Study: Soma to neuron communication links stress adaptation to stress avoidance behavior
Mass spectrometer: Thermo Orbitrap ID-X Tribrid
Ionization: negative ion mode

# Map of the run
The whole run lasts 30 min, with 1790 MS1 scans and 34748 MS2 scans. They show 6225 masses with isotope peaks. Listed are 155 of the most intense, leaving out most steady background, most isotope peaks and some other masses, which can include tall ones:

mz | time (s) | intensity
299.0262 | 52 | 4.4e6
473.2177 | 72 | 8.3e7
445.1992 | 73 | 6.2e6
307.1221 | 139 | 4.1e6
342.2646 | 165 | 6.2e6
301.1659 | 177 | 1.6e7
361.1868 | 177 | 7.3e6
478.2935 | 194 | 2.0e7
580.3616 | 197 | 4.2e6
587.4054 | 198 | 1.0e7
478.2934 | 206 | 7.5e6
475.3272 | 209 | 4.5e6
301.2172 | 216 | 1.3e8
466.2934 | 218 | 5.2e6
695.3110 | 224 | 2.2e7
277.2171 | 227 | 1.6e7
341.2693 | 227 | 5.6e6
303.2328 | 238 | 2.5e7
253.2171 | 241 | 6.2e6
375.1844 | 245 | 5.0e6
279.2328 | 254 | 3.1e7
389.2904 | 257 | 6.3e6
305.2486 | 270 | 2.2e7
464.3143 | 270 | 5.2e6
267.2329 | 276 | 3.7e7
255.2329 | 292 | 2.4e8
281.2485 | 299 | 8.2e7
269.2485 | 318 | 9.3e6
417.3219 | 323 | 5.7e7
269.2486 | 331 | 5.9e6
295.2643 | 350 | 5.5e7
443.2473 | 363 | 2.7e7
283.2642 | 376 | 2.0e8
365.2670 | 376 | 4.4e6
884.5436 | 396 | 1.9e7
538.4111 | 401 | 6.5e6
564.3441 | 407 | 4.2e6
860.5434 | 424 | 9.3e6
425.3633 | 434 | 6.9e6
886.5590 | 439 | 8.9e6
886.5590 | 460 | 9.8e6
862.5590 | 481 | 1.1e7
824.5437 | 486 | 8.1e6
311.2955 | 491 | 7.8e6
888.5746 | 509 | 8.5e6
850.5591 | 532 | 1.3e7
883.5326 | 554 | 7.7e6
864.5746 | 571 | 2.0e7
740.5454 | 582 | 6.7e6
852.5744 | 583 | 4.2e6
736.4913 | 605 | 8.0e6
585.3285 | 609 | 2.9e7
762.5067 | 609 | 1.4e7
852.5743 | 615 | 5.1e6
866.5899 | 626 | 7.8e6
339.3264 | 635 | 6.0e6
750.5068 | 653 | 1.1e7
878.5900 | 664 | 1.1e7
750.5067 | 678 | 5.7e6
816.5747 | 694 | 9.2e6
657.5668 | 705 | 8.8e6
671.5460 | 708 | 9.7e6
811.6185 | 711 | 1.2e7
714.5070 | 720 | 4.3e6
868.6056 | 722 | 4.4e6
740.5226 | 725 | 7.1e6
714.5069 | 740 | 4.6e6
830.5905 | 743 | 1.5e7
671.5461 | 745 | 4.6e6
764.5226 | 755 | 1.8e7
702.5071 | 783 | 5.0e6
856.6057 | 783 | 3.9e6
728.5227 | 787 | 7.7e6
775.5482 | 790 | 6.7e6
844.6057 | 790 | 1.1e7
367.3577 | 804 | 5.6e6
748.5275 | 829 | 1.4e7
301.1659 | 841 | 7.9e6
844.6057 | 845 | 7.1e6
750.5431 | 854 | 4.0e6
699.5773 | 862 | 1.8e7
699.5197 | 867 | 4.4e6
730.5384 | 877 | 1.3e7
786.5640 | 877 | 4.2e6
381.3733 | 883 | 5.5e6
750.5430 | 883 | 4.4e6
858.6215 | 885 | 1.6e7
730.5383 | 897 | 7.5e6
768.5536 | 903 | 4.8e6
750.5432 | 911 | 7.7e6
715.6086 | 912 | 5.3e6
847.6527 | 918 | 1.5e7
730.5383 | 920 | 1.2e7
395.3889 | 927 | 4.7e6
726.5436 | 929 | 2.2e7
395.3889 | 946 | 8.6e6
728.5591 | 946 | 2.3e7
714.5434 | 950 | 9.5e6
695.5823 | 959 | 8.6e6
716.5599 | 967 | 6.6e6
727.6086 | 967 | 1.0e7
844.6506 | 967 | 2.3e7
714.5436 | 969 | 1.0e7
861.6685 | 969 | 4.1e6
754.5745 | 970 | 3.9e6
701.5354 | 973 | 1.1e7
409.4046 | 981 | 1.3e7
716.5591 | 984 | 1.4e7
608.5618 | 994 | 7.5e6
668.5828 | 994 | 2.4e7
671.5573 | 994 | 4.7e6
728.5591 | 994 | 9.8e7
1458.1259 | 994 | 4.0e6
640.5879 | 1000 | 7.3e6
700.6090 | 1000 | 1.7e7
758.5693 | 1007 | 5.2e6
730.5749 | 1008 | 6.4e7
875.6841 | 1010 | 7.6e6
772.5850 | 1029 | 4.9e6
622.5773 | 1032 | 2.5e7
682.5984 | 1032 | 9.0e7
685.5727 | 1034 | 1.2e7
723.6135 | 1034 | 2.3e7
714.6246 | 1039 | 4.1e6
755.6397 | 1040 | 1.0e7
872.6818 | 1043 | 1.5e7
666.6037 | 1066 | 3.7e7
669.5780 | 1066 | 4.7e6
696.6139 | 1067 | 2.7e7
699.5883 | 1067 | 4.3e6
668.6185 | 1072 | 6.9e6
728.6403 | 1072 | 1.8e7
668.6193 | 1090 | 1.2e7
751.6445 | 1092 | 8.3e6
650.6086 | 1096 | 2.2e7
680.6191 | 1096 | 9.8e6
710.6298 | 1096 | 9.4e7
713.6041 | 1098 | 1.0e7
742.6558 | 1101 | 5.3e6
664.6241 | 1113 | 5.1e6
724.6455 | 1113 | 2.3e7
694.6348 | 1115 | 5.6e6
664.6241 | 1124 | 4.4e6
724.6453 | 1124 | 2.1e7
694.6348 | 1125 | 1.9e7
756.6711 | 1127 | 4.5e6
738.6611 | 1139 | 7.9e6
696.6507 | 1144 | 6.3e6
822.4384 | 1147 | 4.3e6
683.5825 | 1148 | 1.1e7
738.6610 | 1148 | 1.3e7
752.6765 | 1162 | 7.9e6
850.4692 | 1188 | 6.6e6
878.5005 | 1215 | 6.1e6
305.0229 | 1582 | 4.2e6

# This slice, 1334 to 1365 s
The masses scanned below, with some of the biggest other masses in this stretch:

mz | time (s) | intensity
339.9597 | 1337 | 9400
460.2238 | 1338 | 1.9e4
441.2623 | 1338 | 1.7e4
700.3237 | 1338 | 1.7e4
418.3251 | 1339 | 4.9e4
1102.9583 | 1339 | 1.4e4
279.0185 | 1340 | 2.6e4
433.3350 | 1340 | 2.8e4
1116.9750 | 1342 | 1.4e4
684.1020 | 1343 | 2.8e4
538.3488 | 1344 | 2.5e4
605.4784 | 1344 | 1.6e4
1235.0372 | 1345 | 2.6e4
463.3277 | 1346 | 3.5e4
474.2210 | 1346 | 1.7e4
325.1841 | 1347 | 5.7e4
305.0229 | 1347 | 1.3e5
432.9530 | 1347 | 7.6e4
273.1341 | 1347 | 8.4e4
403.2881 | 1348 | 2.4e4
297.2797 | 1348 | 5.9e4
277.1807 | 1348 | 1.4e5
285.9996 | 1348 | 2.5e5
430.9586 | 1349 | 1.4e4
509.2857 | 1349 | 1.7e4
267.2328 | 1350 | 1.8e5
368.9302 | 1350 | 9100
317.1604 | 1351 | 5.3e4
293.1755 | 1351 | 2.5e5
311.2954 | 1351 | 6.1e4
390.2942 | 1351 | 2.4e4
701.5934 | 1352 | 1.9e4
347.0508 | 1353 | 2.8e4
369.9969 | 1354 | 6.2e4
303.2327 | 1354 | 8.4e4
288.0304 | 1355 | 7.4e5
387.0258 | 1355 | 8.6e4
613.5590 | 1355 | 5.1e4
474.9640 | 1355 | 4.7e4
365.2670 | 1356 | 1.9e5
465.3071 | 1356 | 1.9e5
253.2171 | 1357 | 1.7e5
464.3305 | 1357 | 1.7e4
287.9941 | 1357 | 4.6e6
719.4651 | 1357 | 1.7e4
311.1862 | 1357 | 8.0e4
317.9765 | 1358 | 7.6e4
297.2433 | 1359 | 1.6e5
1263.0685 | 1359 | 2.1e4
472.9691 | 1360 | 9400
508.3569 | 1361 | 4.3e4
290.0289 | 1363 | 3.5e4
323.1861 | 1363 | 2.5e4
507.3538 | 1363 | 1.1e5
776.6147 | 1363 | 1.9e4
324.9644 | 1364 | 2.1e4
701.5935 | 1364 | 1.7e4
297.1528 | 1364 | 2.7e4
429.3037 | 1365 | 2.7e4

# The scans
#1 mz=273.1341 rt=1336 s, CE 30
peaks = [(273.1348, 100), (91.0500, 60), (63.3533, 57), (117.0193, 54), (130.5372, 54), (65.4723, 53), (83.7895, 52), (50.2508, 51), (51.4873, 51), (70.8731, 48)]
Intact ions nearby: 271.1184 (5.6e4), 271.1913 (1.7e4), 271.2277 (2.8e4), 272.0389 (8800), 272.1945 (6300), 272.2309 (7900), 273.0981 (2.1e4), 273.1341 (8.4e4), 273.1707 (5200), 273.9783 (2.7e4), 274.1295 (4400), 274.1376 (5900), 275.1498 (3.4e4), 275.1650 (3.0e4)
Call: Best ion formula, uncertain: C13H21O6-. This scan alone may not settle the call. Much of the strong signal is not assigned to this ion.

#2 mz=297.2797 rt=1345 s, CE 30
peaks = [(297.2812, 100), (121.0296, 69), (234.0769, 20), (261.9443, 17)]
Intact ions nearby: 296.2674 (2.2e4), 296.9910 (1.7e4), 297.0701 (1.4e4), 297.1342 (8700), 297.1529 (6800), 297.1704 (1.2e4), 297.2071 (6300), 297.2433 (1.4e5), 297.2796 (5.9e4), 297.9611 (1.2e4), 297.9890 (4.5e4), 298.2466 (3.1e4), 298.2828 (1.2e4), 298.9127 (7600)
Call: Best ion formula, uncertain: C19H37O2-. The spectrum may be mixed.

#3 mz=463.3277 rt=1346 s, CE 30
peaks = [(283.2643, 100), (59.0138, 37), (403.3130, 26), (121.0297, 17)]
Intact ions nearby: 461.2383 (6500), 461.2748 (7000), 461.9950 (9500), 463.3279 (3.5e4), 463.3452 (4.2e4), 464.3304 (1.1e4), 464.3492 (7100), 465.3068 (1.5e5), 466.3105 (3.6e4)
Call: Best ion formula, uncertain: C24H47O8-. Another ion of the same compound would help confirm this. The spectrum may be mixed.
Peaks:
  59.0138 = C2H3O2-
  121.0297 = C7H5O2-
  283.2643 = C18H35O2-

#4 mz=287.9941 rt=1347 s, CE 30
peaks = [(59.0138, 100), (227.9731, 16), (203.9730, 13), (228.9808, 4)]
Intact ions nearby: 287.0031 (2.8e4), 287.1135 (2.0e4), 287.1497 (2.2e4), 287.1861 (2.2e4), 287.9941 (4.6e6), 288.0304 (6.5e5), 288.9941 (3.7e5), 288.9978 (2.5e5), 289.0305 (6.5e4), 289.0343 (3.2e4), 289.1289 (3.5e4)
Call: Precursor loses C2H4O2 to 227.9731. Ranked ion formulas (unconfirmed): C8H8N3O5P2-, score 0.70; C6H11NO8PS-, score 0.21. The first would be C8H9N3O5P2 as [M-H]-. Assuming C8H8N3O5P2-: peaks explained: 227.9731 C6H4N3O3P2-, 203.9730 C4H4N3O3P2-, 59.0138 C2H3O2-. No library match.

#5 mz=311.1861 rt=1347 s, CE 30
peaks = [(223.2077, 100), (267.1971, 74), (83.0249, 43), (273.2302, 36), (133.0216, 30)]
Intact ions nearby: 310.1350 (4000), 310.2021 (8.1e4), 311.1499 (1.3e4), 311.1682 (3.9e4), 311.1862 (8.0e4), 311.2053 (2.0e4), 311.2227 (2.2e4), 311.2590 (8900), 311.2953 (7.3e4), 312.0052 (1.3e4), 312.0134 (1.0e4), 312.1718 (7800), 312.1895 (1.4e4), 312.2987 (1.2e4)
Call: The ion is C17H27O5-. The spectrum may be mixed.

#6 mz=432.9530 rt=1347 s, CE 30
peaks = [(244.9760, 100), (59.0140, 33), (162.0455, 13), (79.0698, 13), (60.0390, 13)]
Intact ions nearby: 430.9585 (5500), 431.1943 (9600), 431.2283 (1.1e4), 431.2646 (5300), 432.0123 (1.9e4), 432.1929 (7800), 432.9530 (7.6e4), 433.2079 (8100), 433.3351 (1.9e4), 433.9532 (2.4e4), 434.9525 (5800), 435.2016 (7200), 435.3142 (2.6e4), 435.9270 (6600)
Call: Reads as inorganic or metal-containing ion. This scan alone may not settle the call.

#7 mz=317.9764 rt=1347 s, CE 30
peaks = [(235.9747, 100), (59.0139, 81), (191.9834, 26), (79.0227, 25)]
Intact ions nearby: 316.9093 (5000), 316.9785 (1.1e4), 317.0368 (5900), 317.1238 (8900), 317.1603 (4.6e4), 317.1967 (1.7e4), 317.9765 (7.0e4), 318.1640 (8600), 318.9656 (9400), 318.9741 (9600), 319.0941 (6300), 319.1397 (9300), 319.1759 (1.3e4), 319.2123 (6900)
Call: Probably not a sample metabolite as such: salt cluster ion, C6H11NO8PNaK-. This scan alone may not settle the call.

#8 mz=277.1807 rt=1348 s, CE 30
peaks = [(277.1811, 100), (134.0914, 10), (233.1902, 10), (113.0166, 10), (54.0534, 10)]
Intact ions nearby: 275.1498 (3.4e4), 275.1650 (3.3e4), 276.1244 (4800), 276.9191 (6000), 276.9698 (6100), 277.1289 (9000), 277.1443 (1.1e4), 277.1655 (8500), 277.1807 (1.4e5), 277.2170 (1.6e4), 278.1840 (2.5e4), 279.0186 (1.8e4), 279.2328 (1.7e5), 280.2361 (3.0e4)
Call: Best ion formula, uncertain: C17H25O3-.

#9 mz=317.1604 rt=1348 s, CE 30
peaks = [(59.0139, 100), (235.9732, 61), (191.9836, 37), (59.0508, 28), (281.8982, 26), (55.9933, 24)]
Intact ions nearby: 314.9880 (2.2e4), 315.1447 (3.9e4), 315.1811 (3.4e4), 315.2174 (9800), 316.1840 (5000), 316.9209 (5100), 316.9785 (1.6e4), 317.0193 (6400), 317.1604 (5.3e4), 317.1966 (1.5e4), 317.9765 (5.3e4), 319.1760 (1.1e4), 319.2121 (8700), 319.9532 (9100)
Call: Best ion formula, uncertain: C15H25O7-. This scan alone may not settle the call. Much of the strong signal is not assigned to this ion.

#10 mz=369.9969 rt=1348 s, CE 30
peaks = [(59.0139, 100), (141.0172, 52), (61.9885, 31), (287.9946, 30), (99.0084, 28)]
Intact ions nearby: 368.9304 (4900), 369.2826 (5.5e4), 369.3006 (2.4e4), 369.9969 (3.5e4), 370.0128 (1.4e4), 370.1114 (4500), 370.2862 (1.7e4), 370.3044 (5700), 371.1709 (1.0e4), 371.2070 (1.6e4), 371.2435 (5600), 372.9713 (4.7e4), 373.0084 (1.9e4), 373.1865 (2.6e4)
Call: Probably not a sample metabolite as such: magnesium adduct ion, MgC16H9NO6Cl-. The spectrum may be mixed.

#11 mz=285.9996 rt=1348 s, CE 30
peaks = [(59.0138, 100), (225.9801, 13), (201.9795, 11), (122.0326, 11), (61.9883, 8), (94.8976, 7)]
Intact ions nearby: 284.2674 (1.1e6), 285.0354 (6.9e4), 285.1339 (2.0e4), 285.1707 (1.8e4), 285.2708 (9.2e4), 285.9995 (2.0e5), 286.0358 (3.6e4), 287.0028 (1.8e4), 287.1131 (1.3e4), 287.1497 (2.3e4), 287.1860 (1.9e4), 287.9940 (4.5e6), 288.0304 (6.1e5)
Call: Ranked ion formulas (unconfirmed): C7H10Cl2N3O5-, score 0.24; C6H10ClN3O6P-, score 0.22. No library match.

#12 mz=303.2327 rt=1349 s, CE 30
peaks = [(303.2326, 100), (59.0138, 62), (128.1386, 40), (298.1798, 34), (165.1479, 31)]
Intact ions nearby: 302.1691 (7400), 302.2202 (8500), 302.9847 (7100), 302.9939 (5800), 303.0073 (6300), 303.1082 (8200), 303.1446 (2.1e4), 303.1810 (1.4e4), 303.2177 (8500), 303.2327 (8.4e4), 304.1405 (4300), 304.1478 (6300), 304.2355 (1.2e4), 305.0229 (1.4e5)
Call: The ion is C20H31O2-. This scan alone may not settle the call.

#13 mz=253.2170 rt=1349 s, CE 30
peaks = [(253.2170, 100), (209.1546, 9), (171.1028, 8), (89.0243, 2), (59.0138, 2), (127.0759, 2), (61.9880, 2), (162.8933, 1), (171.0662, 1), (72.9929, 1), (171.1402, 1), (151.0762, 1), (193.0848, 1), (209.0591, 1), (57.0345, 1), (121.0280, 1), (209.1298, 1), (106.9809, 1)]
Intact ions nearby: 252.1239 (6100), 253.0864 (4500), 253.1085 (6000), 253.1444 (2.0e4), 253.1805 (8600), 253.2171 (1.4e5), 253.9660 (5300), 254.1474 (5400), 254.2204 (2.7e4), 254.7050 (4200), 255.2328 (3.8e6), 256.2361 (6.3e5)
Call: The ion is C16H29O2-.

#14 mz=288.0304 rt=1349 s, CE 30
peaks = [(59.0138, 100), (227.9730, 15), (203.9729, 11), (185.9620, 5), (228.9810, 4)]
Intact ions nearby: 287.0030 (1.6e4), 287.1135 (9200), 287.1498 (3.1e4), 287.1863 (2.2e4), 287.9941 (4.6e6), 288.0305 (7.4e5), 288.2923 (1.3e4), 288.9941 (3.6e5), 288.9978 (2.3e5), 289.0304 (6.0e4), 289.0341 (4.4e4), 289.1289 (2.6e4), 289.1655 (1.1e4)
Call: Ranked ion formulas (unconfirmed): C7H15NO7PS-, score 0.10. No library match. The spectrum may be mixed.

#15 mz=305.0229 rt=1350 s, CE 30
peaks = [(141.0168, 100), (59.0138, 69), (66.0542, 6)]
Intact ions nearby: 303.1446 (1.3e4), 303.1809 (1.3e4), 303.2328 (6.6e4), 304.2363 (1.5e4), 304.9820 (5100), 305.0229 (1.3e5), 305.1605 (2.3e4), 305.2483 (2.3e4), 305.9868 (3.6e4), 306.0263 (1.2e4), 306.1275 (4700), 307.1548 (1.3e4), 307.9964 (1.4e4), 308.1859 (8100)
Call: Probably not a sample metabolite as such: salt cluster ion, C8H12O8Na3-. This scan alone may not settle the call.

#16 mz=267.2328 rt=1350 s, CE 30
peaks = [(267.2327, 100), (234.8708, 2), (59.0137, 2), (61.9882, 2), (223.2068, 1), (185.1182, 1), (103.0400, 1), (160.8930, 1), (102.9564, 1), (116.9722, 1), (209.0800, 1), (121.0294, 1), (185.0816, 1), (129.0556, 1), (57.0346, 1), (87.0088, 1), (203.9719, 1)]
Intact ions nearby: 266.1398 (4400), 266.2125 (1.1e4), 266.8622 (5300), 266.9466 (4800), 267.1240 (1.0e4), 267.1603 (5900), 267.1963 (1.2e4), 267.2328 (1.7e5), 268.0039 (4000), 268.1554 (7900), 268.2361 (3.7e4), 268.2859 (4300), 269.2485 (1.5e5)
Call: Best ion formula, uncertain: C17H31O2-.

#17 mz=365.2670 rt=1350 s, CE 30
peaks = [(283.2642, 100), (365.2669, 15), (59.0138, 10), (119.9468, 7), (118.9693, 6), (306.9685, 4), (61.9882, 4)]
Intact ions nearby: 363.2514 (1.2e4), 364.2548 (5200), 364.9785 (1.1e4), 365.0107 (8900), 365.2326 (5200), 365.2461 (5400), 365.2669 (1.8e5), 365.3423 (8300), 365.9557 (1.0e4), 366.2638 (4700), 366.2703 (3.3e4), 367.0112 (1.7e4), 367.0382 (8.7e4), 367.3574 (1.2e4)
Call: Best ion formula, uncertain: C20H38NaO4-. Another ion of the same compound would help confirm this.
Peaks:
  59.0138 = C2H3O2-
  283.2642 = C18H35O2- loss of C2H3NaO2
  365.2669 = C20H38NaO4- (precursor)

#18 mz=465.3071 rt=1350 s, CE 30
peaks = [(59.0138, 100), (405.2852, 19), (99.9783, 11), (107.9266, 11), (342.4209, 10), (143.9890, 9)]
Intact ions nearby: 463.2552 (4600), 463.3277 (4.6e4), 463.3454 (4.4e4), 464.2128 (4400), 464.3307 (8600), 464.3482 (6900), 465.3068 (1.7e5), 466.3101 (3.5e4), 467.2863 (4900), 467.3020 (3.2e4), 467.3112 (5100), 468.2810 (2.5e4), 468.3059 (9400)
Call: Ranked ion formulas (unconfirmed): C23H45O9-, score 0.12. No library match.

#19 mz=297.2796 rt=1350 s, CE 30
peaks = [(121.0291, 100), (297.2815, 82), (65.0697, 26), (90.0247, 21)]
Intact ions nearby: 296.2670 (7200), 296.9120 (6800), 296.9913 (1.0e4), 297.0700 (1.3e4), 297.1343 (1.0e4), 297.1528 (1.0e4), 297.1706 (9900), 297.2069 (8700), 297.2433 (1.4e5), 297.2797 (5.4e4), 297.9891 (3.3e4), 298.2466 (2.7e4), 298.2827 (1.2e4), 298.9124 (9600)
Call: Best ion formula, uncertain: C19H37O2-. The spectrum may be mixed.

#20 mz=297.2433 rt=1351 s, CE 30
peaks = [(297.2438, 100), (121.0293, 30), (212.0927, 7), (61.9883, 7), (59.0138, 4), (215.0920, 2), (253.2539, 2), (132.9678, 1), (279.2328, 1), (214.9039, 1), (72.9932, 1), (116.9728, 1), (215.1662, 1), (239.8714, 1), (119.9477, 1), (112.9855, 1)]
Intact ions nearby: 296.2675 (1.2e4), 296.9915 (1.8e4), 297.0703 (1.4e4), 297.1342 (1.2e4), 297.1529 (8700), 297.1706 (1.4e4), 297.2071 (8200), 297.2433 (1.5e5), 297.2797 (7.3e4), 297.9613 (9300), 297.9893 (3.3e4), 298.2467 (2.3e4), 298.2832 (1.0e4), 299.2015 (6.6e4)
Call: The ion is C18H33O3-. The spectrum may be mixed.

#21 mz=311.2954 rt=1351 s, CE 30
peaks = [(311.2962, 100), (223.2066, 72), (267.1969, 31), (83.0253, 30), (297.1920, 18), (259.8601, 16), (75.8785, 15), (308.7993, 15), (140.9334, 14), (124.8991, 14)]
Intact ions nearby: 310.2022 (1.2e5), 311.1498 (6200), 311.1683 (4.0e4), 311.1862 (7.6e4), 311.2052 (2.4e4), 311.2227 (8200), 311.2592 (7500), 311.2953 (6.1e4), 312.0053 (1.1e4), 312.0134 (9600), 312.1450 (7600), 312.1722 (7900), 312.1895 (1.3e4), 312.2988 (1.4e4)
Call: Best ion formula, uncertain: C20H39O2-. The spectrum may be mixed.

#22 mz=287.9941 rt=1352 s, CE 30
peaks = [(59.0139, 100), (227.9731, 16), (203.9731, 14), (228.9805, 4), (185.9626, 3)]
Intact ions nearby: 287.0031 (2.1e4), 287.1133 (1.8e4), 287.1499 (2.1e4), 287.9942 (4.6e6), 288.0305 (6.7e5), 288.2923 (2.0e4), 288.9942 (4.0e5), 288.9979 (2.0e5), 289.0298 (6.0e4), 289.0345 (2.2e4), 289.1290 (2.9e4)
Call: Precursor loses C2H4O2 to 227.9731. Ranked ion formulas (unconfirmed): C8H8N3O5P2-, score 0.74; C6H11NO8PS-, score 0.14. The first would be C8H9N3O5P2 as [M-H]-. Assuming C8H8N3O5P2-: fragment formulas: 227.9731 C6H4N3O3P2-, 203.9731 C4H4N3O3P2-, 59.0139 C2H3O2-. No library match.

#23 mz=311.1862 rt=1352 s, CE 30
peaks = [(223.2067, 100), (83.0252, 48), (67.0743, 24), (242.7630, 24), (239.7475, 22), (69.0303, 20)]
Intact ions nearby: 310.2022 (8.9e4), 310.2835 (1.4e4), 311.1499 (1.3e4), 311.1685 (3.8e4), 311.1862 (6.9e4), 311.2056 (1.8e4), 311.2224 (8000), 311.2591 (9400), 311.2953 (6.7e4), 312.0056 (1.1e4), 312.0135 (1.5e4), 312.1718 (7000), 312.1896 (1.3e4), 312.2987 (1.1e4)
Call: The ion is C17H27O5-. This scan alone may not settle the call. The spectrum may be mixed.

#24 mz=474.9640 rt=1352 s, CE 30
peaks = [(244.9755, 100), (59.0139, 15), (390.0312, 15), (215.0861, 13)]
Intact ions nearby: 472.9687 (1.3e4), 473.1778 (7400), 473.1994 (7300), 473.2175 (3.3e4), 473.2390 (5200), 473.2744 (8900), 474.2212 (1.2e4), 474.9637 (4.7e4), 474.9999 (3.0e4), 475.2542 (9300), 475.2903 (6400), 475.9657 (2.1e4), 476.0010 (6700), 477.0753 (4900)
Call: Reads as inorganic or metal-containing ion. This scan alone may not settle the call. The spectrum may be mixed.

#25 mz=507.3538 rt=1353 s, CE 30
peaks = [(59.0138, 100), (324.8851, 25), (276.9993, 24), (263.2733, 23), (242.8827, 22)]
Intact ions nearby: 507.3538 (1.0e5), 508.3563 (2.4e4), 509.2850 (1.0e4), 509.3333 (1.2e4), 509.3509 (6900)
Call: Ranked ion formulas (unconfirmed): C26H51O9-, score 0.40. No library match.

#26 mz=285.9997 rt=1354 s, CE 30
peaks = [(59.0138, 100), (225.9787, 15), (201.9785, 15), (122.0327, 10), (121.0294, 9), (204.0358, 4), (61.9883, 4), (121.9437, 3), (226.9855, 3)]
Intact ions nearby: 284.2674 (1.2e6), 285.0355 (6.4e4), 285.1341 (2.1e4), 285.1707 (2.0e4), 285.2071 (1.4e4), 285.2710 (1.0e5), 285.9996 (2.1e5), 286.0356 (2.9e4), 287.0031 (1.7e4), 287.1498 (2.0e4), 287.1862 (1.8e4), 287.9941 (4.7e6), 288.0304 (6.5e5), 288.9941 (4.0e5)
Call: Precursor loses C2H4O2 to 225.9787. Ranked ion formulas (unconfirmed): C6H10ClN3O6P-, score 0.24; C7H10Cl2N3O5-, score 0.23; C5H10N3O7P2-, score 0.12. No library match.

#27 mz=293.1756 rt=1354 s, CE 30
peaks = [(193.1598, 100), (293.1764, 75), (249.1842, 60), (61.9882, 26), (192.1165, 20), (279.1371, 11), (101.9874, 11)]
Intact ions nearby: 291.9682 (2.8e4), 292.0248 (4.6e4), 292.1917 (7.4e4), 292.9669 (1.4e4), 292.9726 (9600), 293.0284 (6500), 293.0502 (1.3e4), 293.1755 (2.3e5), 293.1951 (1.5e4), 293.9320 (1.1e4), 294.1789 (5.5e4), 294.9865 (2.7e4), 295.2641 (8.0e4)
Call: The ion is C17H25O4-. This scan alone may not settle the call.

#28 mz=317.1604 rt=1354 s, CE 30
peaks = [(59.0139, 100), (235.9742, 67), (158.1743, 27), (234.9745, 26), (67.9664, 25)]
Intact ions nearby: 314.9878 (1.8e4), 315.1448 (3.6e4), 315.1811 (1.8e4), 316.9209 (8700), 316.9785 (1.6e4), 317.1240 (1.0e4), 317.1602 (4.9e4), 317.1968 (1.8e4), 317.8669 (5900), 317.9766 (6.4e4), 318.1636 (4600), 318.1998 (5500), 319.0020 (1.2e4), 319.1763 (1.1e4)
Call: Best ion formula, uncertain: C15H25O7-. This scan alone may not settle the call. Much of the strong signal is not assigned to this ion. The spectrum may be mixed.

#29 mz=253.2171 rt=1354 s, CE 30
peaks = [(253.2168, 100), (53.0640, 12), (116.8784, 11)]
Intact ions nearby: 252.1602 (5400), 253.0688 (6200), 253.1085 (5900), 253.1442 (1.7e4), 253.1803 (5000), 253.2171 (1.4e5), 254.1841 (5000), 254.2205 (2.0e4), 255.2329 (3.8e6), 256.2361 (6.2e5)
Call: Best ion formula, uncertain: C16H29O2-. This scan alone may not settle the call.

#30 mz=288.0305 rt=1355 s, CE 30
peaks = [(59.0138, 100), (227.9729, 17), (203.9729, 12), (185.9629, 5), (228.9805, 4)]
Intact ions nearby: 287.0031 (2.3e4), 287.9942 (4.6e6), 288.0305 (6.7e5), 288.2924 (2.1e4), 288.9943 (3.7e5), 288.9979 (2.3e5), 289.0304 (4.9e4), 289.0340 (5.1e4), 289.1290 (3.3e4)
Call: Ranked ion formulas (unconfirmed): C7H15NO7PS-, score 0.18. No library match. The spectrum may be mixed.

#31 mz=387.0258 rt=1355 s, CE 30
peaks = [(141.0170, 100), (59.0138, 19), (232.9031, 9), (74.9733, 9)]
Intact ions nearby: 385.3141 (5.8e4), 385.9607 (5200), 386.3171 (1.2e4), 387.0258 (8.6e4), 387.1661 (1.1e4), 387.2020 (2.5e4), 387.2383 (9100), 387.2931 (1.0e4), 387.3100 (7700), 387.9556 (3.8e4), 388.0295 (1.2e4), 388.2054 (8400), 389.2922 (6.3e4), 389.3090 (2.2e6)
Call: Probably not a sample metabolite as such: salt cluster ion, C10H15O10Na4-. This scan alone may not settle the call.

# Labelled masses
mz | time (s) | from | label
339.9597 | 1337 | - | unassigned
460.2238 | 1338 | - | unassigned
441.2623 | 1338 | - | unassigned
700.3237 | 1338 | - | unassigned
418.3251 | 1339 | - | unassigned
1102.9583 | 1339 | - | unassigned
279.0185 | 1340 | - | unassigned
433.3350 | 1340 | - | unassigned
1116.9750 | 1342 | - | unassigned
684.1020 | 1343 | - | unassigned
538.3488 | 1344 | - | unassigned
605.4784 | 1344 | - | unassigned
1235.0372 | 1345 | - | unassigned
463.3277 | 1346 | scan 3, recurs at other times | tentatively C24H47O8- (the spectrum may be mixed) (perhaps background, or a peak's tail)
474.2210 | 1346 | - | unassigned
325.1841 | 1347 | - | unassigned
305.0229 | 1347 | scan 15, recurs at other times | probably a salt cluster ion (perhaps background, or a peak's tail)
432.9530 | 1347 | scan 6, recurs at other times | probably an inorganic or metal-containing ion (perhaps background, or a peak's tail)
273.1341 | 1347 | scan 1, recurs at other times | tentatively C13H21O6- (the spectrum may be mixed) (perhaps background, or a peak's tail)
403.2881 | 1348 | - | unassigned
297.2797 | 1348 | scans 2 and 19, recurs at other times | tentatively C19H37O2- (the spectrum may be mixed) (perhaps background, or a peak's tail)
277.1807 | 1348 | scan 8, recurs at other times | tentatively C17H25O3- (perhaps background, or a peak's tail)
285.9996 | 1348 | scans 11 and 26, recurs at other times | unassigned (perhaps background, or a peak's tail)
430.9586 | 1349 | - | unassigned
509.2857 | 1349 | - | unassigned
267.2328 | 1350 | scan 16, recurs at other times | tentatively C17H31O2- (perhaps background, or a peak's tail)
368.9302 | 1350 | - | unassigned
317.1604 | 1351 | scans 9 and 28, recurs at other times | tentatively C15H25O7- (the spectrum may be mixed) (perhaps background, or a peak's tail)
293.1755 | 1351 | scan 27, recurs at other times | probably C17H25O4- (perhaps background, or a peak's tail)
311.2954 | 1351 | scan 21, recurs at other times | tentatively C20H39O2- (the spectrum may be mixed) (perhaps background, or a peak's tail)
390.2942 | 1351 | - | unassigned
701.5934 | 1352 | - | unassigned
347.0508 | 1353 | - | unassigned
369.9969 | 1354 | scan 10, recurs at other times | probably a magnesium adduct ion (perhaps background, or a peak's tail)
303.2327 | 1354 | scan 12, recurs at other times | probably C20H31O2- (perhaps background, or a peak's tail)
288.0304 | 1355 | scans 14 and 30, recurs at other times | unassigned (perhaps background, or a peak's tail)
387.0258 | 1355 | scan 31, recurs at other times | probably a salt cluster ion (perhaps background, or a peak's tail)
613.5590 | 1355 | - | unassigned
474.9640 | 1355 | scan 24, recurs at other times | probably an inorganic or metal-containing ion (perhaps background, or a peak's tail)
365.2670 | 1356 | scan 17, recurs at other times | tentatively C20H38NaO4- (perhaps background, or a peak's tail)
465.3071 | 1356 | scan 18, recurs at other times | unassigned (perhaps background, or a peak's tail)
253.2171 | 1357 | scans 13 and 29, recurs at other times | probably C16H29O2- (perhaps background, or a peak's tail)
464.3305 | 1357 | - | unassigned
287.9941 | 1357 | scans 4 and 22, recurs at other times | unassigned (perhaps background, or a peak's tail)
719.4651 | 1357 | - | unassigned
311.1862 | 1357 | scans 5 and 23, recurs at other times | probably C17H27O5- (the spectrum may be mixed) (perhaps background, or a peak's tail)
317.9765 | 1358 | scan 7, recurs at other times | probably a salt cluster ion (perhaps background, or a peak's tail)
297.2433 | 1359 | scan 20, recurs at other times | probably C18H33O3- (the spectrum may be mixed) (perhaps background, or a peak's tail)
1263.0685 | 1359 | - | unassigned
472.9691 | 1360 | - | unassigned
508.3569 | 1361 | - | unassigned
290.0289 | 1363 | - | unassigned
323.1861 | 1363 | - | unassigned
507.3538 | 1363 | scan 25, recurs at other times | unassigned (perhaps background, or a peak's tail)
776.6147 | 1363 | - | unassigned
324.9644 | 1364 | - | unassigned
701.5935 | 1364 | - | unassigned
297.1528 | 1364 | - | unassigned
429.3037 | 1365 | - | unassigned